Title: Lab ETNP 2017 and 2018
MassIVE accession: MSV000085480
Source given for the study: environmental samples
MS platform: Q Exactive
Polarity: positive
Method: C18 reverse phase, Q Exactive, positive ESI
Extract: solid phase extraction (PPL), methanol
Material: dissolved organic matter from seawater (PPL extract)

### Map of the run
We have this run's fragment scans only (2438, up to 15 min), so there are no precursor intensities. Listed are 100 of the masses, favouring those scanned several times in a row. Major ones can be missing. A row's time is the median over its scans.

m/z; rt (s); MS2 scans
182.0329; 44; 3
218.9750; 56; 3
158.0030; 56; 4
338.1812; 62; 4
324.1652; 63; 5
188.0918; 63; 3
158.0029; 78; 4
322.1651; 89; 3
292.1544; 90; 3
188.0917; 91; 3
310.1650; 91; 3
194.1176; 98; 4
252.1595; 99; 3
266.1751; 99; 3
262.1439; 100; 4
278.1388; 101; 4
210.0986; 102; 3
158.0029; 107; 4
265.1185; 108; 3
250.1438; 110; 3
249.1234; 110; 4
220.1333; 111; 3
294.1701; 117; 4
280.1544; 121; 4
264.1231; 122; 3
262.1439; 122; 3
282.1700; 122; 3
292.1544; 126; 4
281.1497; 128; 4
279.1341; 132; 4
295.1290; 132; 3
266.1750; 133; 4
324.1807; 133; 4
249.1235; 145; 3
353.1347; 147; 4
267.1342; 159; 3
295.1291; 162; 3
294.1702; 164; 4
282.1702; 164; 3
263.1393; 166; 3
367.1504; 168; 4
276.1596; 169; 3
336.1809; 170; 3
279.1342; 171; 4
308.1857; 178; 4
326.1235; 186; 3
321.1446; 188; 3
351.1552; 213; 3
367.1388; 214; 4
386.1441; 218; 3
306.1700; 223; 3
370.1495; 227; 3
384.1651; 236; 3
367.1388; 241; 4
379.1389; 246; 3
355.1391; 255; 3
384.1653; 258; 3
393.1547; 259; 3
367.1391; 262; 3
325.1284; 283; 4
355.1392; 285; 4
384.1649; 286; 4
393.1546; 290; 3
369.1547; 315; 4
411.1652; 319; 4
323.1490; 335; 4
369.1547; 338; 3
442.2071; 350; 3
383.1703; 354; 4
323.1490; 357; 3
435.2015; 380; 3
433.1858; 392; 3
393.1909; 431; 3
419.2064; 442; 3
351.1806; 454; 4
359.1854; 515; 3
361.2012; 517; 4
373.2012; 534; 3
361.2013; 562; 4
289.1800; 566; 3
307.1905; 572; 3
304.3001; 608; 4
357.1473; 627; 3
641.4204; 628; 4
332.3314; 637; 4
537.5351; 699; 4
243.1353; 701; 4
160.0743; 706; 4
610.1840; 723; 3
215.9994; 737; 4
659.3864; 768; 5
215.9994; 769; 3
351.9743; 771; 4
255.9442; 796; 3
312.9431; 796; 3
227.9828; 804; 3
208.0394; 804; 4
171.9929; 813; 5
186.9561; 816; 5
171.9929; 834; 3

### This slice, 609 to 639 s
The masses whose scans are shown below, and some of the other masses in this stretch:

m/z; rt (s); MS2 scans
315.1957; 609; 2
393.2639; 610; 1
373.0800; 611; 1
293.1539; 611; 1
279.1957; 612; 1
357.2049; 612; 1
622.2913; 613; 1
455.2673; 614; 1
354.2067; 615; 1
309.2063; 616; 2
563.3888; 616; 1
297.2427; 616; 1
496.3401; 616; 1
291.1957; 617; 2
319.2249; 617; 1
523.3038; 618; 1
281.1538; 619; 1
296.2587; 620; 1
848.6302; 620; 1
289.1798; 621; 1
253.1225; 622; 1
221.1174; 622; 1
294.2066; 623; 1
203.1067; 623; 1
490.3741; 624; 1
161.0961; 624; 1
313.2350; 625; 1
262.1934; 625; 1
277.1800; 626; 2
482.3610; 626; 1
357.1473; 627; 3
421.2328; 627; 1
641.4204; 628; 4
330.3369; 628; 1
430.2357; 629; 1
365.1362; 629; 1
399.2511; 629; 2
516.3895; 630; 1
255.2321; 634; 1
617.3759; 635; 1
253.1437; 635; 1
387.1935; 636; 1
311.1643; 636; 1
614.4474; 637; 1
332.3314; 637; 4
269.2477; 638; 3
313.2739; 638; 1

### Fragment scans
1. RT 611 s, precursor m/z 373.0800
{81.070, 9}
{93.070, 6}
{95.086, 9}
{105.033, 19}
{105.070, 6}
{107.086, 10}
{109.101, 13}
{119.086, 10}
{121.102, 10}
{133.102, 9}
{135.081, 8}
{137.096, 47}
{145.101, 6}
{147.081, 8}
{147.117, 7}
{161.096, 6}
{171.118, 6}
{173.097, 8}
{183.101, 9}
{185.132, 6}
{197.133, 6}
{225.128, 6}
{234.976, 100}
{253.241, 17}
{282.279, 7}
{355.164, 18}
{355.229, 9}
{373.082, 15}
Low-mass fragments fit 171.118 C13H15+, 147.117 C11H15+, 145.101 C11H13+, 137.096 C9H13O+, 135.081 C9H11O+, 133.102 C10H13+, 121.102 C9H13+, 119.086 C9H11+, 109.101 C8H13+, 107.086 C8H11+, 105.070 C8H9+, 95.086 C7H11+, 93.070 C7H9+, 81.070 C6H9+. Candidate ion formulas, none certain: C15H18ClN2O7+ 0.26; C20H22BrO2+ 0.16.

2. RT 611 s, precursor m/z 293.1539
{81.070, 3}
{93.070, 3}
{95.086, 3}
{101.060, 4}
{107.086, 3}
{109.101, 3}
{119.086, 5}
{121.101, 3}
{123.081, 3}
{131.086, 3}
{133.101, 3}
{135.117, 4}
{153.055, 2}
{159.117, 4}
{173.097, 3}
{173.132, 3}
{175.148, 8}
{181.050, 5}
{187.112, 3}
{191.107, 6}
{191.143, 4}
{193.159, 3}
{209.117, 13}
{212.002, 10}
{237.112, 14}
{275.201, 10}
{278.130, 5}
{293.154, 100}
Composition C20H21O2+; not identified further. This ion alone may not settle the call.
Annotated peaks: 81.070: C6H9+; 93.070: C7H9+; 95.086: C7H11+; 101.060: C5H9O2+; 107.086: C8H11+; 109.101: C8H13+; 119.086: C9H11+; 121.101: C9H13+; 123.081: C8H11O+; 131.086: C10H11+; 133.101: C10H13+; 135.117: C10H15+; 159.117: C12H15+; 173.097: C12H13O+; 173.132: C13H17+; 187.112: C13H15O+; 191.107: C12H15O2+; 278.130: C19H18O2+•; 293.154: C20H21O2+ (precursor)

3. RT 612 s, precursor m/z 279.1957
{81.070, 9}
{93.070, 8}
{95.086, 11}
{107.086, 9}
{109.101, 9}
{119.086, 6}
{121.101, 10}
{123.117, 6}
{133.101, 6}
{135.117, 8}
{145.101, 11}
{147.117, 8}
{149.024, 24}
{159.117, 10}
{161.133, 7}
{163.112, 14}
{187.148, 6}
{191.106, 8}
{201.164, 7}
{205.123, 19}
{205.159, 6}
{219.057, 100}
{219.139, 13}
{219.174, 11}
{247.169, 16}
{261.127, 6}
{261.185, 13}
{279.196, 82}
Composition C17H27O3+; not identified further.

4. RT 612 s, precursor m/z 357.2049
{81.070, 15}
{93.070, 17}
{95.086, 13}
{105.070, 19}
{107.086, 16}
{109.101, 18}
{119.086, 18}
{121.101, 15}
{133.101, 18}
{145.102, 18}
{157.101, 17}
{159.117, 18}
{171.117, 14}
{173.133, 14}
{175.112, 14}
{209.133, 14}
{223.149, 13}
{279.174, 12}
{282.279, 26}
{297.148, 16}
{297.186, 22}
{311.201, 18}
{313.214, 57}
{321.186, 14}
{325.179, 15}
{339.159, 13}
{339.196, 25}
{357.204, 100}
Ion formula probably C20H30NaO4+.
Annotated peaks: 81.070: C6H9+; 93.070: C7H9+; 95.086: C7H11+; 105.070: C8H9+; 107.086: C8H11+; 109.101: C8H13+; 119.086: C9H11+; 121.101: C9H13+; 133.101: C10H13+; 145.102: C11H13+; 157.101: C12H13+; 159.117: C12H15+; 171.117: C13H15+; 173.133: C13H17+; 175.112: C12H15O+; 223.149: C17H19+; 279.174: C20H23O+; 297.186: C20H25O2+; 313.214: C19H30NaO2+ (CO2 lost); 357.204: C20H30NaO4+ (precursor)

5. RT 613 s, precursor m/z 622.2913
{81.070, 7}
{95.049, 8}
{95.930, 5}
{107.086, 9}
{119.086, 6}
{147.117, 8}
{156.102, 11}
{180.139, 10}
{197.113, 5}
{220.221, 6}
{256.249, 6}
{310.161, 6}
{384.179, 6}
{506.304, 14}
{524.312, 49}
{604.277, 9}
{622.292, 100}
Low-mass fragments fit 156.102 C8H14NO2+, 147.117 C11H15+, 119.086 C9H11+, 107.086 C8H11+, 95.049 C6H7O+, 81.070 C6H9+.

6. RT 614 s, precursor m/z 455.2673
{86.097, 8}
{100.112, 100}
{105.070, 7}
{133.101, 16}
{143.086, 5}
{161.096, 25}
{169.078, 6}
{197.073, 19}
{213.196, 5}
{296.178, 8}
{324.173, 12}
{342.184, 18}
Low-mass fragments fit 143.086 C11H11+, 133.101 C10H13+, 105.070 C8H9+, 100.112 C6H14N+, 86.097 C5H12N+.

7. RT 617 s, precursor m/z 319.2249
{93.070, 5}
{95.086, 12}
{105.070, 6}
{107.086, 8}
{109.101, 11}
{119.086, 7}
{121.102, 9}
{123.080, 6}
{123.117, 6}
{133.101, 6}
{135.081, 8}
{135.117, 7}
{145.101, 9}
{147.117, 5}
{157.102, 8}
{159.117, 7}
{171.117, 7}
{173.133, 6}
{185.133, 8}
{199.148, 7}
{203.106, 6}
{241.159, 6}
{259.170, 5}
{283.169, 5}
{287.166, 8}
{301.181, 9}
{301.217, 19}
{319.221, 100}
Low-mass fragments fit 147.117 C11H15+, 135.117 C10H15+, 123.117 C9H15+, 123.080 C8H11O+, 121.102 C9H13+, 119.086 C9H11+, 109.101 C8H13+, 107.086 C8H11+, 105.070 C8H9+, 95.086 C7H11+, 93.070 C7H9+.

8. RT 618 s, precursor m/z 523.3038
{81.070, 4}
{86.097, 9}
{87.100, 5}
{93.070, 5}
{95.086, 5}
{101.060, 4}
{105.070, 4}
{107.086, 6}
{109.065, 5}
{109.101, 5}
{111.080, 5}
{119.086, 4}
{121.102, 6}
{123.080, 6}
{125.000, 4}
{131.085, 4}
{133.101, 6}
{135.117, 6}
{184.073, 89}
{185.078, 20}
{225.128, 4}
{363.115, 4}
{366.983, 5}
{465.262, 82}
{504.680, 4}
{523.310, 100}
Low-mass fragments fit 135.117 C10H15+, 133.101 C10H13+, 123.080 C8H11O+, 121.102 C9H13+, 109.101 C8H13+, 109.065 C7H9O+, 107.086 C8H11+, 95.086 C7H11+, 93.070 C7H9+, 86.097 C5H12N+.

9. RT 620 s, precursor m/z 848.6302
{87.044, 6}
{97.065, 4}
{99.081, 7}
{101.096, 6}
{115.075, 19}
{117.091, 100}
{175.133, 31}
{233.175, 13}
Likely CC(O)COC(C)COC(C)COC(C)COC(C)COC(C)COC(C)COC(C)COC(C)COC(C)COC(C)COC(C)COC(C)COC(C)CO (C42H86O15, [M+NH4]+).
Chance of each structure for C42H86O15 [M+NH4]+: CC(O)COC(C)COC(C)COC(C)COC(C)COC(C)COC(C)COC(C)COC(C)COC(C)COC(C)COC(C)COC(C)COC(C)CO 0.78; other 0.22
Annotated peaks: 87.044: C4H7O2+; 97.065: C6H9O+; 99.081: C6H11O+; 101.096: C6H13O+; 115.075: C6H11O2+; 117.091: C6H13O2+; 175.133: C9H19O3+; 233.175: C12H25O4+

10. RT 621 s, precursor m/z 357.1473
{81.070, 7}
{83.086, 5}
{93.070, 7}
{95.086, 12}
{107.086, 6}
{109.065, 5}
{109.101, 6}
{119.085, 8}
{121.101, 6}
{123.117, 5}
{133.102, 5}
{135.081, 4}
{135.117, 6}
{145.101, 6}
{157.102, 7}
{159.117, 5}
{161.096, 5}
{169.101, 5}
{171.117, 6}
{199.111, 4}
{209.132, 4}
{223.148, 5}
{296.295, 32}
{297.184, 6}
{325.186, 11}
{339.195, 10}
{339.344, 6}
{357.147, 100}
Low-mass fragments fit 171.117 C13H15+, 169.101 C13H13+, 159.117 C12H15+, 157.102 C12H13+, 145.101 C11H13+, 135.117 C10H15+, 135.081 C9H11O+, 133.102 C10H13+, 123.117 C9H15+, 121.101 C9H13+, 119.085 C9H11+, 109.101 C8H13+, 109.065 C7H9O+, 107.086 C8H11+, 95.086 C7H11+, 93.070 C7H9+, 83.086 C6H11+, 81.070 C6H9+.

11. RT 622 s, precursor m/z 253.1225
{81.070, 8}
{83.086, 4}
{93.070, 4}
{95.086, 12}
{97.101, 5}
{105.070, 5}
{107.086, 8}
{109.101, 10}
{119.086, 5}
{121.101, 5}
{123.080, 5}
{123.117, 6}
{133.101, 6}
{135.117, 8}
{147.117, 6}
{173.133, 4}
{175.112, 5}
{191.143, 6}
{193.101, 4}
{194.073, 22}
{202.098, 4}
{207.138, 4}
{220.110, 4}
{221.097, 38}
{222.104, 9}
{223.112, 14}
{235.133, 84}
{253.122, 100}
Likely formula C17H16O2 ([M+H]+, ion C17H17O2+). A better scan would help confirm this.
Annotated peaks: 81.070: C6H9+; 83.086: C6H11+; 93.070: C7H9+; 95.086: C7H11+; 105.070: C8H9+; 107.086: C8H11+; 119.086: C9H11+; 121.101: C9H13+; 123.080: C8H11O+; 133.101: C10H13+; 193.101: C15H13+ (C2H4O2 lost); 194.073: C14H10O+•; 221.097: C16H13O+ (CH4O lost); 222.104: C16H14O+•; 223.112: C16H15O+ (CH2O lost); 253.122: C17H17O2+ (precursor)

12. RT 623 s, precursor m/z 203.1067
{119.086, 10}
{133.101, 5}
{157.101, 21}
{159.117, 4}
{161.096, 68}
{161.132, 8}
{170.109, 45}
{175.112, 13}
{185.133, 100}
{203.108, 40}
Composition C13H15O2+; not identified further.

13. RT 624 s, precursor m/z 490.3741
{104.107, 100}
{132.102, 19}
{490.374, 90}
Likely LDGCC 16:0, CCCCCCCCCCCCCCCC(=O)OCC(O)COC(OCC[N+](C)(C)C)C(=O)[O-] or a close isomer (C26H51NO7, [M+H]+).
Annotated peaks: 104.107: C5H14NO+; 132.102: C6H14NO2+; 490.374: C26H52NO7+ (precursor)

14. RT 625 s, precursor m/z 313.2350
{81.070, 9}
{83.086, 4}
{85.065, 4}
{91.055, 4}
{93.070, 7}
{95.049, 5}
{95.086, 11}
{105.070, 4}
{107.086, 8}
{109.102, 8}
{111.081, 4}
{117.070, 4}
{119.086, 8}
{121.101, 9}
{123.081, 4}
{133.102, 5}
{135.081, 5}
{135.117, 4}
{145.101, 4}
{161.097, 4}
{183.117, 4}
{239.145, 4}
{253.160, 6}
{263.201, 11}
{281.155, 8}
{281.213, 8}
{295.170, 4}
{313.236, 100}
Likely formula C16H34O4 ([M+Na]+, ion C16H34NaO4+). This ion alone may not settle the call.
Annotated peaks: 81.070: C6H9+; 83.086: C6H11+; 85.065: C5H9O+; 91.055: C7H7+; 93.070: C7H9+; 95.049: C6H7O+; 95.086: C7H11+; 105.070: C8H9+; 107.086: C8H11+; 109.102: C8H13+; 111.081: C7H11O+; 119.086: C9H11+; 121.101: C9H13+; 123.081: C8H11O+; 133.102: C10H13+; 135.117: C10H15+; 313.236: C16H34NaO4+ (precursor)

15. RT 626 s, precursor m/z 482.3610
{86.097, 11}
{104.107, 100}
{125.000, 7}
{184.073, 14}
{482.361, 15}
Likely the lipid LPC O-16:0 (C24H52NO6P, [M+H]+).
Annotated peaks: 86.097: C5H12N+; 104.107: C5H14NO+; 125.000: C2H6O4P+; 184.073: C5H15NO4P+; 482.361: C24H53NO6P+ (precursor)

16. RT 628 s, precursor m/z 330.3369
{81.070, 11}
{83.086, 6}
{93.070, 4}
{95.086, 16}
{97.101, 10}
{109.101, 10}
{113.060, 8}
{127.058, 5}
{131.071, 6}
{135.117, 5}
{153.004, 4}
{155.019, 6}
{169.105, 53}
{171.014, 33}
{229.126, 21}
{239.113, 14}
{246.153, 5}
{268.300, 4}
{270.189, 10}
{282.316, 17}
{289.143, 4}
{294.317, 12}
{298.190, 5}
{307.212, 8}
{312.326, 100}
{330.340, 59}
Mass differences fit H2O to 312.326, 2 H2O to 294.317. Low-mass fragments fit 113.060 C6H9O2+, 109.101 C8H13+, 97.101 C7H13+, 95.086 C7H11+, 83.086 C6H11+, 81.070 C6H9+.

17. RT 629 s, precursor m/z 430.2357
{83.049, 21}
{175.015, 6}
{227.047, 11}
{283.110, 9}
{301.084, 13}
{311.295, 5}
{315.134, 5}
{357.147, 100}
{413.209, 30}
Ion formula probably C21H37NO6P+.
Annotated peaks: 83.049: C5H7O+; 175.015: C6H8O4P+; 227.047: C10H12O4P+; 283.110: C14H20O4P+; 301.084: C13H18O6P+; 357.147: C17H26O6P+ (C4H11N lost); 413.209: C21H34O6P+ (NH3 lost)

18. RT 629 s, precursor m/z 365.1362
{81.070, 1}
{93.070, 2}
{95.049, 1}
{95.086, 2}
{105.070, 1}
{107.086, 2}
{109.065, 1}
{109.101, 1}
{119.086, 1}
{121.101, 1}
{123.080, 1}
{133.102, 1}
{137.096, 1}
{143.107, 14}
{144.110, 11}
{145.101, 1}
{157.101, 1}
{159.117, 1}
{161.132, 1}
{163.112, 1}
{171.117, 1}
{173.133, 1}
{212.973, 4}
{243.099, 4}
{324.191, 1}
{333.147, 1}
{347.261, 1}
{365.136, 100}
Likely formula C20H22O5 ([M+Na]+, ion C20H22NaO5+).
Annotated peaks: 81.070: C6H9+; 93.070: C7H9+; 95.049: C6H7O+; 95.086: C7H11+; 105.070: C8H9+; 107.086: C8H11+; 109.065: C7H9O+; 109.101: C8H13+; 119.086: C9H11+; 121.101: C9H13+; 123.080: C8H11O+; 133.102: C10H13+; 137.096: C9H13O+; 143.107: C8H15O2+; 145.101: C11H13+; 157.101: C12H13+; 159.117: C12H15+; 161.132: C12H17+; 163.112: C11H15O+; 171.117: C13H15+; 173.133: C13H17+; 243.099: C13H16NaO3+; 365.136: C20H22NaO5+ (precursor)

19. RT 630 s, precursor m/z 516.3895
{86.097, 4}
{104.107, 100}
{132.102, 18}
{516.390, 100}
[M+H]+ of C28H53NO7; a weak lead is LDGCC 18:1, CCCCCCCCC=CCCCCCCCC(=O)OCC(O)COC(OCC[N+](C)(C)C)C(=O)[O-] or something close to it.
Annotated peaks: 86.097: C5H12N+; 104.107: C5H14NO+; 132.102: C6H14NO2+; 516.390: C28H54NO7+ (precursor)

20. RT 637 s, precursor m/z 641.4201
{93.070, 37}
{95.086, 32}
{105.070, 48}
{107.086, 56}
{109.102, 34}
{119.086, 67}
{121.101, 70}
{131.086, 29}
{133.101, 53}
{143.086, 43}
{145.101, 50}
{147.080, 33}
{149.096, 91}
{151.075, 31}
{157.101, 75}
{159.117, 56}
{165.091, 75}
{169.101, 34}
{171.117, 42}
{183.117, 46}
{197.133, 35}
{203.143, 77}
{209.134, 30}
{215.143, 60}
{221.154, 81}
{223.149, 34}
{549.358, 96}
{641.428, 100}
Candidate ion formulas, none certain: C42H57O5+ 0.81. The first would be C42H56O5 as [M+H]+. If C42H57O5+: peaks explained: 549.358 C35H49O5+, 223.149 C17H19+, 221.154 C14H21O2+, 215.143 C15H19O+, 203.143 C14H19O+, 197.133 C15H17+, 183.117 C14H15+, 171.117 C13H15+, 169.101 C13H13+, 165.091 C10H13O2+, 159.117 C12H15+, 157.101 C12H13+, 151.075 C9H11O2+, 149.096 C10H13O+, 147.080 C10H11O+, 145.101 C11H13+, 143.086 C11H11+, 133.101 C10H13+, 131.086 C10H11+, 121.101 C9H13+, 119.086 C9H11+, 109.102 C8H13+, 107.086 C8H11+, 105.070 C8H9+, 95.086 C7H11+, 93.070 C7H9+.

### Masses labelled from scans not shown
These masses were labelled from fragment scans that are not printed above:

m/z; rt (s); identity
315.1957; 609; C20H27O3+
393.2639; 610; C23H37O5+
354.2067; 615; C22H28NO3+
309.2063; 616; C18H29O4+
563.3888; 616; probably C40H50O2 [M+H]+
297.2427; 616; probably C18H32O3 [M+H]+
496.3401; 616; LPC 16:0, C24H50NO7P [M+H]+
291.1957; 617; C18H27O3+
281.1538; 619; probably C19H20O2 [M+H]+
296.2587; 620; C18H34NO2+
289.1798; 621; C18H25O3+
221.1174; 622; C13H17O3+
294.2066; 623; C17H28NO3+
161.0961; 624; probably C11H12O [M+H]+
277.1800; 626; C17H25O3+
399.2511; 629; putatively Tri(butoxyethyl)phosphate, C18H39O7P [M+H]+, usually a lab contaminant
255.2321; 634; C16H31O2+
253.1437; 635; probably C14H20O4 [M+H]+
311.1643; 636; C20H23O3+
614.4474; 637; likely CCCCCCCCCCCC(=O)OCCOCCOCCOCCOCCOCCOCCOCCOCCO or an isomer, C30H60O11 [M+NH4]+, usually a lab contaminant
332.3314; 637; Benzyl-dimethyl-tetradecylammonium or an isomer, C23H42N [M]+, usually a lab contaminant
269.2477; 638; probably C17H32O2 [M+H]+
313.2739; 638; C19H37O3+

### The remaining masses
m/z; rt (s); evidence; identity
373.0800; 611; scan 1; not assigned
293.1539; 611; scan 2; probably C20H21O2+
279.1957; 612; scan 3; probably C17H27O3+
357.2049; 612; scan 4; tentatively C20H30NaO4+
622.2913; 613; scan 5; not assigned
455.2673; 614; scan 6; not assigned
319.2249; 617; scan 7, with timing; probably [M+Na]+ of the molecule that gives 297.2427 (C18H32O3)
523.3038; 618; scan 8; not assigned
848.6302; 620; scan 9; likely CC(O)COC(C)COC(C)COC(C)COC(C)COC(C)COC(C)COC(C)COC(C)COC(C)COC(C)COC(C)COC(C)COC(C)CO, C42H86O15 [M+NH4]+, usually a lab contaminant
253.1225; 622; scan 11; probably C17H16O2 [M+H]+
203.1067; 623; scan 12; probably C13H15O2+
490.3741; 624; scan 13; likely LDGCC 16:0 or an isomer, C26H51NO7 [M+H]+
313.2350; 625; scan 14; probably C16H34O4 [M+Na]+
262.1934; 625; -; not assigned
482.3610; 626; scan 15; likely LPC O-16:0, C24H52NO6P [M+H]+
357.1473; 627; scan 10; not assigned
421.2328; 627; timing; probably [M+Na]+ of the molecule that gives 399.2511 (putatively Tri(butoxyethyl)phosphate), usually a lab contaminant
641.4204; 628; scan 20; not assigned
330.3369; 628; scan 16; not assigned
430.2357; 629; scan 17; tentatively C21H37NO6P+
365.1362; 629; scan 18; probably C20H22O5 [M+Na]+
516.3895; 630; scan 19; tentatively LDGCC 18:1 or an isomer, C28H53NO7 [M+H]+
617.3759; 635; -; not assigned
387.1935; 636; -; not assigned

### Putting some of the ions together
- At 616 s, 2 masses probably come from one molecule, C18H32O3: 297.2427 [M+H]+ and 319.2249 [M+Na]+.
- At 629 s, 2 masses probably come from one molecule, putatively Tri(butoxyethyl)phosphate (C18H39O7P), usually a lab contaminant: 399.2511 [M+H]+ and 421.2328 [M+Na]+.